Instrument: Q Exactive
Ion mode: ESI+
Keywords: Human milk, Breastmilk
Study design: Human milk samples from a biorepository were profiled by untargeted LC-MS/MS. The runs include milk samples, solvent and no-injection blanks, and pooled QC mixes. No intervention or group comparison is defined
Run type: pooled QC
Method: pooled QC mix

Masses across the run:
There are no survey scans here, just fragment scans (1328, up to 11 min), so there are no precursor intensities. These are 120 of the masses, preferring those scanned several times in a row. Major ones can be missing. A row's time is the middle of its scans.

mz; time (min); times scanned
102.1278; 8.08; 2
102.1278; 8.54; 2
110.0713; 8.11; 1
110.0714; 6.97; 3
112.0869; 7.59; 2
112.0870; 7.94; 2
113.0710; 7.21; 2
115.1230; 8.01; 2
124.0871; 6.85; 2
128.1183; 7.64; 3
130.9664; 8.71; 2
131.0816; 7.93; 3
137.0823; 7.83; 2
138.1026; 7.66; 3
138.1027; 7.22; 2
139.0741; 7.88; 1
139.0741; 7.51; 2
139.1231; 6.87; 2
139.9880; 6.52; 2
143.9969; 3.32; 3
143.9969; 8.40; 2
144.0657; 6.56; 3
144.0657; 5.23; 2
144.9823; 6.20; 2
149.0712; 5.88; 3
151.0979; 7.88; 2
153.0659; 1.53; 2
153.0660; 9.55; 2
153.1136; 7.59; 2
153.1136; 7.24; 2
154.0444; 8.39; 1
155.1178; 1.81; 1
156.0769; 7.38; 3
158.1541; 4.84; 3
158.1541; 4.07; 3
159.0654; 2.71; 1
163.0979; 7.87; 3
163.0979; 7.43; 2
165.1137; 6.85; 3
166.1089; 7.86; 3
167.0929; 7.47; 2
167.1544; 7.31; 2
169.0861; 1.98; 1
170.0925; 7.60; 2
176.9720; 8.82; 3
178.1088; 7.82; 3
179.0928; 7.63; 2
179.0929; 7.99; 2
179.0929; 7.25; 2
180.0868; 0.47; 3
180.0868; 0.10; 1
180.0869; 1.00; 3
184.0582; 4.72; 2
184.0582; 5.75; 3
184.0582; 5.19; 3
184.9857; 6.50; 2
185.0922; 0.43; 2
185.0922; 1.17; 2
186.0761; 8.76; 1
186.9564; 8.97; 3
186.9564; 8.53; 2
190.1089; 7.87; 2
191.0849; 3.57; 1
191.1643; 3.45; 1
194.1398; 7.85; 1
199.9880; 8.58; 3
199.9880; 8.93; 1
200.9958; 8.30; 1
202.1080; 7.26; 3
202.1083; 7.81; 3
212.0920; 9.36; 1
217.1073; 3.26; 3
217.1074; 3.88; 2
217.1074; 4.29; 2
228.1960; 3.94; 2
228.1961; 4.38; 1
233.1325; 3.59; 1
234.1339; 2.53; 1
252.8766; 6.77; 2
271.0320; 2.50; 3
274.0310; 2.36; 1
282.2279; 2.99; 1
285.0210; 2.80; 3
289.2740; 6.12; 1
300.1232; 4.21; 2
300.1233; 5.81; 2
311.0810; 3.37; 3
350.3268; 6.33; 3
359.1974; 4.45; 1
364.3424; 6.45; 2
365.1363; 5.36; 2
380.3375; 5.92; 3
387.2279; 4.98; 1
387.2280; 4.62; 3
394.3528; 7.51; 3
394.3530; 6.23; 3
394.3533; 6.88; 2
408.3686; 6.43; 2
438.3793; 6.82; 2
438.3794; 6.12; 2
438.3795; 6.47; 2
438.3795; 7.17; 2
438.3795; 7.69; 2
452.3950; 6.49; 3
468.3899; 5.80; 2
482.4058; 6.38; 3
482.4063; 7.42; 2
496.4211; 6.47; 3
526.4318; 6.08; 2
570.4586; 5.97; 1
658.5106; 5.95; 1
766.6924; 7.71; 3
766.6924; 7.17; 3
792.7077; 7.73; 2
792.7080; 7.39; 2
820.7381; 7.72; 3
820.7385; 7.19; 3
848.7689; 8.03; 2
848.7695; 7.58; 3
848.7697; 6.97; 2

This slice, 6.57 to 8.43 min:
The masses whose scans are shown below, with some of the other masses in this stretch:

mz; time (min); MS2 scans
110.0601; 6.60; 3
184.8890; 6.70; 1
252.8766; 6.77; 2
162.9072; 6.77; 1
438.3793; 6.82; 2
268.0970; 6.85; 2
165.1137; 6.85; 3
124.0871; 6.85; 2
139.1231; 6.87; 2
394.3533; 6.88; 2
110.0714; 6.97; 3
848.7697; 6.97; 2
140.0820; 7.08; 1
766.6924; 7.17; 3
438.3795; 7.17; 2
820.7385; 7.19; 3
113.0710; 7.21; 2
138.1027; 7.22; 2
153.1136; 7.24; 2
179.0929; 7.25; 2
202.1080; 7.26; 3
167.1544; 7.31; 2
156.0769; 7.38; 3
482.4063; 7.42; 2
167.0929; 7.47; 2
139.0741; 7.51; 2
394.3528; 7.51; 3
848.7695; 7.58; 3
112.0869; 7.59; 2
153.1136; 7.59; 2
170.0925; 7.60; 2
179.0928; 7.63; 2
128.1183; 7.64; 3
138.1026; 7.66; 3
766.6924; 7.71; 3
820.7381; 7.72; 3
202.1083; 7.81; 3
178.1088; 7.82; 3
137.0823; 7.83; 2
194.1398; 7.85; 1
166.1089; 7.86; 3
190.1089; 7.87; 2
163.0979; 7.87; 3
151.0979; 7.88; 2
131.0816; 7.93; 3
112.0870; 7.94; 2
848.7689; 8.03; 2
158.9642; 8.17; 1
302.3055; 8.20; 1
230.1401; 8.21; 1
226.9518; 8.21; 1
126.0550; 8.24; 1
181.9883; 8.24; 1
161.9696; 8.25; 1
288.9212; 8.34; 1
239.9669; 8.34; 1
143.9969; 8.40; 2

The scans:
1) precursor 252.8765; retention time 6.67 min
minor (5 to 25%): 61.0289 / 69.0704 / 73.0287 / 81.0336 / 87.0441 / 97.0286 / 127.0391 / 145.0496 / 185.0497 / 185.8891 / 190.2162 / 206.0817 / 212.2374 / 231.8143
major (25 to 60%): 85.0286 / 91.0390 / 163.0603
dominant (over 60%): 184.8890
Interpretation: Unassigned.

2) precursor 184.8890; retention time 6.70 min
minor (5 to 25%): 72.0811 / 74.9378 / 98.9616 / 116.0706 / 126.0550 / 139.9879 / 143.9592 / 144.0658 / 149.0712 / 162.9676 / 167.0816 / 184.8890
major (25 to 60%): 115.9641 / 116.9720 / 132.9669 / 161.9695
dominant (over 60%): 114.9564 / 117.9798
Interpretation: Likely inorganic or metal-containing ion.

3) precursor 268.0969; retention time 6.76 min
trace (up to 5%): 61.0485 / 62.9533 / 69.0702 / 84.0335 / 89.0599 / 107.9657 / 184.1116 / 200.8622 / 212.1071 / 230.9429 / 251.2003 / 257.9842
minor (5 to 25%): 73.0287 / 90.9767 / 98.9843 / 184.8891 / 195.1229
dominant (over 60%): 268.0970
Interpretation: The ion is C16H14NO3+. A better scan would help confirm this.

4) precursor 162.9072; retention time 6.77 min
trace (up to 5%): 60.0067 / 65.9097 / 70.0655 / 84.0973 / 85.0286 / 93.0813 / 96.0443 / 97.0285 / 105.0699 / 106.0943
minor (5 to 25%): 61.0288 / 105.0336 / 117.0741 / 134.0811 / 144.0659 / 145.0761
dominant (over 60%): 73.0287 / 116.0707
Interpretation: No annotation.

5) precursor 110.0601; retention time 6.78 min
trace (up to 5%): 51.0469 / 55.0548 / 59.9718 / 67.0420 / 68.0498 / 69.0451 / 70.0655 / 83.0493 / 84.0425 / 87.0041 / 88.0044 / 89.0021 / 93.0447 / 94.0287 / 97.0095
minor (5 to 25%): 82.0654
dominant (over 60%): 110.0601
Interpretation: Tentative composition C6H8NO+.

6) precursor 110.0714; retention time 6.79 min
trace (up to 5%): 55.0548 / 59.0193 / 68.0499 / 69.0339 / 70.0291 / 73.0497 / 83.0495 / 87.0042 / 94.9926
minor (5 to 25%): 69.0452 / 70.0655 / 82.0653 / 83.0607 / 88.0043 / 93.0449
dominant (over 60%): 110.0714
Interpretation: The ion is C5H8N3+.
Fragment ions: 55.0548 C4H7+ | 68.0499 C4H6N+ | 69.0452 C3H5N2+ | 70.0655 C4H8N+ | 83.0607 C4H7N2+ | 93.0449 C5H5N2+ | 110.0714 C5H8N3+ (precursor)

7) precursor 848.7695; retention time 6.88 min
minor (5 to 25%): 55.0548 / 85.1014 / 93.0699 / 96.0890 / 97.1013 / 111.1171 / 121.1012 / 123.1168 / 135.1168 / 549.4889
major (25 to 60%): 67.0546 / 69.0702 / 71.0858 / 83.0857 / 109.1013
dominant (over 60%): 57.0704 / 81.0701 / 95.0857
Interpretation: Tentative composition C53H102NO6+.
Fragment ions: 55.0548 C4H7+ | 57.0704 C4H9+ | 67.0546 C5H7+ | 69.0702 C5H9+ | 71.0858 C5H11+ | 81.0701 C6H9+ | 83.0857 C6H11+ | 85.1014 C6H13+ | 93.0699 C7H9+ | 95.0857 C7H11+ | 97.1013 C7H13+ | 109.1013 C8H13+ | 111.1171 C8H15+ | 121.1012 C9H13+ | 123.1168 C9H15+ | 135.1168 C10H15+ | 549.4889 C35H65O4+

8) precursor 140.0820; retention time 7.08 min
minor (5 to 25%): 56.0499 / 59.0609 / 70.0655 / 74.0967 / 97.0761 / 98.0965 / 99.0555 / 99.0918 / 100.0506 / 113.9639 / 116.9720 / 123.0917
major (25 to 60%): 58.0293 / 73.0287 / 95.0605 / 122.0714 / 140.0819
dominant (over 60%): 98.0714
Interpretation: C6H10N3O+; most likely C6H9N3O as [M+H]+. No structure assigned.
Fragment ions: 56.0499 C3H6N+ | 58.0293 C2H4NO+ | 59.0609 C2H7N2+ | 70.0655 C4H8N+ | 95.0605 C5H7N2+ | 97.0761 C5H9N2+ | 98.0714 C4H8N3+ | 99.0555 C4H7N2O+ | 100.0506 C3H6N3O+ | 122.0714 C6H8N3+ | 140.0819 C6H10N3O+ (precursor)

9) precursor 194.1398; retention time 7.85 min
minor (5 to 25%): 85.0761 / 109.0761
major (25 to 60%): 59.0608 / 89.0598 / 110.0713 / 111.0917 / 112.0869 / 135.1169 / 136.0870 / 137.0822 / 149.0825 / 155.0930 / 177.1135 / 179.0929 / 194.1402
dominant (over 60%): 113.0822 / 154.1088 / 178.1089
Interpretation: Tentative composition C9H16N5+.
Fragment ions: 59.0608 C2H7N2+ | 85.0761 C4H9N2+ | 109.0761 C6H9N2+ | 110.0713 C5H8N3+ | 111.0917 C6H11N2+ | 112.0869 C5H10N3+ | 113.0822 C4H9N4+ | 136.0870 C7H10N3+ | 137.0822 C6H9N4+ | 149.0825 C7H9N4+ | 154.1088 C6H12N5+ | 178.1089 C8H12N5+ | 194.1402 C9H16N5+ (precursor)

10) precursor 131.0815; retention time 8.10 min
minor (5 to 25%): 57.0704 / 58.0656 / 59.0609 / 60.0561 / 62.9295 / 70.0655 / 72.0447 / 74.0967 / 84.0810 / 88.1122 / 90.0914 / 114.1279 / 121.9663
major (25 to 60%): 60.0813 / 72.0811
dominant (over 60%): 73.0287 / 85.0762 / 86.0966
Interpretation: C5H11N2O2+; most likely C5H10N2O2 as [M+H]+. No structure assigned. Class: Carboxylic acids and derivatives.
Candidates for C5H10N2O2 [M+H]+, with the chance of each: 5-methylpyrazolidine-3-carboxylic acid, CC1CC(C(=O)O)NN1, p=0.07 | O=C(O)C1CCCNN1, p=0.06 | 2-(1-aminoethylideneamino)propanoic acid, CC(N)=NC(C)C(=O)O, p=0.03 | none of these, p=0.84
Fragment ions: 57.0704 C4H9+ | 58.0656 C3H8N+ | 59.0609 C2H7N2+ | 60.0813 C3H10N+ | 70.0655 C4H8N+ | 72.0447 C3H6NO+ | 72.0811 C4H10N+ | 73.0287 C3H5O2+ | 85.0762 C4H9N2+

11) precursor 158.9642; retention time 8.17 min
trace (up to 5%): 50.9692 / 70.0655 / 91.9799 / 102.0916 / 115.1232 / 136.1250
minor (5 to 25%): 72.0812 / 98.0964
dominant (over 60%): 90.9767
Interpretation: No confident match or formula.

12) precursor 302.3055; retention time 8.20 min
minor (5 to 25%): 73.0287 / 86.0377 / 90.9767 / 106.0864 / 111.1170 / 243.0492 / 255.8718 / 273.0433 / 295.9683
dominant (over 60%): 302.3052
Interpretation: Tentative composition C18H40NO2+.

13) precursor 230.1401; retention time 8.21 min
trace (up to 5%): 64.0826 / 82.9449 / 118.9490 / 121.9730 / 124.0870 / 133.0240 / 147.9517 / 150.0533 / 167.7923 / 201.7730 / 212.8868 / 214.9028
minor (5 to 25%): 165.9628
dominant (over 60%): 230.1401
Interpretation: The ion is C12H16N5+. A better scan would help confirm this.

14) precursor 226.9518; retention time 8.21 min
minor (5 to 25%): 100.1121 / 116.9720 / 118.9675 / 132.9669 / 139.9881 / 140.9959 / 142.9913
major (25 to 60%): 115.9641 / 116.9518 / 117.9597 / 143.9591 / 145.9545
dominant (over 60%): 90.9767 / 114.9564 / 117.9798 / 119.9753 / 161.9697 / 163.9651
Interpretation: Likely salt cluster ion.

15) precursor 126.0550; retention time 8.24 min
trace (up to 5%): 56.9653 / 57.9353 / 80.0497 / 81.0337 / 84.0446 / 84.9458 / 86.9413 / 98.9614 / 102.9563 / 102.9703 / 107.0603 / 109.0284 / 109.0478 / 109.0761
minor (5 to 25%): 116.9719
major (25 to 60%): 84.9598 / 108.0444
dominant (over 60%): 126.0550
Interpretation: C6H8NO2+; most likely C6H7NO2 as [M+H]+. No structure assigned. A better scan would help confirm this.
Candidates for C6H7NO2 [M+H]+, with the chance of each: 4-Aminocatechol, Nc1ccc(O)c(O)c1, p=0.07 | 4-iminocyclohexa-1,5-diene-1,3-diol, N=C1C=CC(O)=CC1O, p=0.03 | none of these, p=0.90
Fragment ions: 80.0497 C5H6N+ | 81.0337 C5H5O+ | 84.0446 C4H6NO+ | 108.0444 C6H6NO+ | 126.0550 C6H8NO2+ (precursor)

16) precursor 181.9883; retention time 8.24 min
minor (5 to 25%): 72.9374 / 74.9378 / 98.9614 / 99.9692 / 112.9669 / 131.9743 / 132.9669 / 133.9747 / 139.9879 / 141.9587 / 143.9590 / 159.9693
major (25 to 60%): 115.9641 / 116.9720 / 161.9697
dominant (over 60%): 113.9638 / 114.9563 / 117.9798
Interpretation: Likely inorganic or metal-containing ion.

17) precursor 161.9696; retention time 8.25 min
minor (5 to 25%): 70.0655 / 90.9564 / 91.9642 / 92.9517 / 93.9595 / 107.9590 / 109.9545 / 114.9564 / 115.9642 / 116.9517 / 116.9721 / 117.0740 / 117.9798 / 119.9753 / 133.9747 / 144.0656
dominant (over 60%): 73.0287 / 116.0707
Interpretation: Neutral losses: CO2 to 117.9798, CH2O2 to 115.9642.

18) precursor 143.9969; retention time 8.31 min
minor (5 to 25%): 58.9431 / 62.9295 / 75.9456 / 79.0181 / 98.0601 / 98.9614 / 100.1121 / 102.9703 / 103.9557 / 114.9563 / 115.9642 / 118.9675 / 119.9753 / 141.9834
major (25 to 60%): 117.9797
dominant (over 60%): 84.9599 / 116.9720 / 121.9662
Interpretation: Likely inorganic or metal-containing ion.

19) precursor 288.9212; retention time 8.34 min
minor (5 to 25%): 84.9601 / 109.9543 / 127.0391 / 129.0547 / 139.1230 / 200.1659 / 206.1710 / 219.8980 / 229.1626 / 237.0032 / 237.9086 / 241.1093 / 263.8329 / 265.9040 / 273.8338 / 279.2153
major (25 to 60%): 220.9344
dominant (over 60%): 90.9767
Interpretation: Likely inorganic or metal-containing ion.

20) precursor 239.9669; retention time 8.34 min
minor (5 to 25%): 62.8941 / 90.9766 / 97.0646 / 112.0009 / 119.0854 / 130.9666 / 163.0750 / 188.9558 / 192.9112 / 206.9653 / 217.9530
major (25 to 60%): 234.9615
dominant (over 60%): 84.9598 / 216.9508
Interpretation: Likely inorganic or metal-containing ion.

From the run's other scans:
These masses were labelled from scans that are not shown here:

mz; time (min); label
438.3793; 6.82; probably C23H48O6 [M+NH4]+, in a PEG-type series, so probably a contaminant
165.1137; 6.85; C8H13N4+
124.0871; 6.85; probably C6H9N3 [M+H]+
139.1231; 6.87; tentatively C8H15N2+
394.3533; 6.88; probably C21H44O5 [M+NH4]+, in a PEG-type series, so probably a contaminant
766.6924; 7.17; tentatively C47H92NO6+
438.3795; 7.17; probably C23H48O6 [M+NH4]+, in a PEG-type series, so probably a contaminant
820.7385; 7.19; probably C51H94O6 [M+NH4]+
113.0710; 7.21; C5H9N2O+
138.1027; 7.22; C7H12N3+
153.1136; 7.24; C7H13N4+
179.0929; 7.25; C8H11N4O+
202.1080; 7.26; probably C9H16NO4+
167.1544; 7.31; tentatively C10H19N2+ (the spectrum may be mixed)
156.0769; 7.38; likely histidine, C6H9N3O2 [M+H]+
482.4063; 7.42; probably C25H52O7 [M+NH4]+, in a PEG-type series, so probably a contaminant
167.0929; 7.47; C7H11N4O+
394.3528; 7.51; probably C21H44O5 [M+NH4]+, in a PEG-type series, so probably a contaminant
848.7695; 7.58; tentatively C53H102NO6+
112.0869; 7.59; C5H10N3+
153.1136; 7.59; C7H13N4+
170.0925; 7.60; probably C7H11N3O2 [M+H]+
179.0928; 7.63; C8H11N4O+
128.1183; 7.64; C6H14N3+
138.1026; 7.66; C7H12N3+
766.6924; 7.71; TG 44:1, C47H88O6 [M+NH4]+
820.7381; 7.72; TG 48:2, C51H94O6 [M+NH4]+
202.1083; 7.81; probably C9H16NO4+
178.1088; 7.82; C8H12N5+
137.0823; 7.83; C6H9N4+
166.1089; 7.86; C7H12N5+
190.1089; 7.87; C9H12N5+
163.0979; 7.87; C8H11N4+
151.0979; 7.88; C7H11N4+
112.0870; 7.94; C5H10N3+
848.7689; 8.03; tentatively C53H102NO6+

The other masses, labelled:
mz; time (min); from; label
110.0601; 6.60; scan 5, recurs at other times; tentatively C6H8NO+ (perhaps background, or a peak's tail)
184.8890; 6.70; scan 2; probably an inorganic or metal-containing ion
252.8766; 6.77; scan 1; unknown
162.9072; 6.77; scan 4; unknown
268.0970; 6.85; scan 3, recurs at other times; probably C16H14NO3+ (perhaps background, or a peak's tail)
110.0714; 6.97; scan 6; C5H8N3+
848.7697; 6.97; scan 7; tentatively C53H102NO6+
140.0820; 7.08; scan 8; probably C6H9N3O [M+H]+
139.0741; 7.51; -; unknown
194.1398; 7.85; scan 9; tentatively C9H16N5+
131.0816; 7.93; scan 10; probably C5H10N2O2 [M+H]+
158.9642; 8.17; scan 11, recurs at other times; unknown (perhaps background, or a peak's tail)
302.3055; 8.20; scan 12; tentatively C18H40NO2+
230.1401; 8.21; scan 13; probably C12H16N5+
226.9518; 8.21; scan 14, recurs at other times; probably a salt cluster ion (perhaps background, or a peak's tail)
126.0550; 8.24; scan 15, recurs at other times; probably C6H7NO2 [M+H]+ (perhaps background, or a peak's tail)
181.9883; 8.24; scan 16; probably an inorganic or metal-containing ion
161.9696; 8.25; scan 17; unknown
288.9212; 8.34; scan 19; probably an inorganic or metal-containing ion
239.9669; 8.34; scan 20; probably an inorganic or metal-containing ion
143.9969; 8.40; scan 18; probably an inorganic or metal-containing ion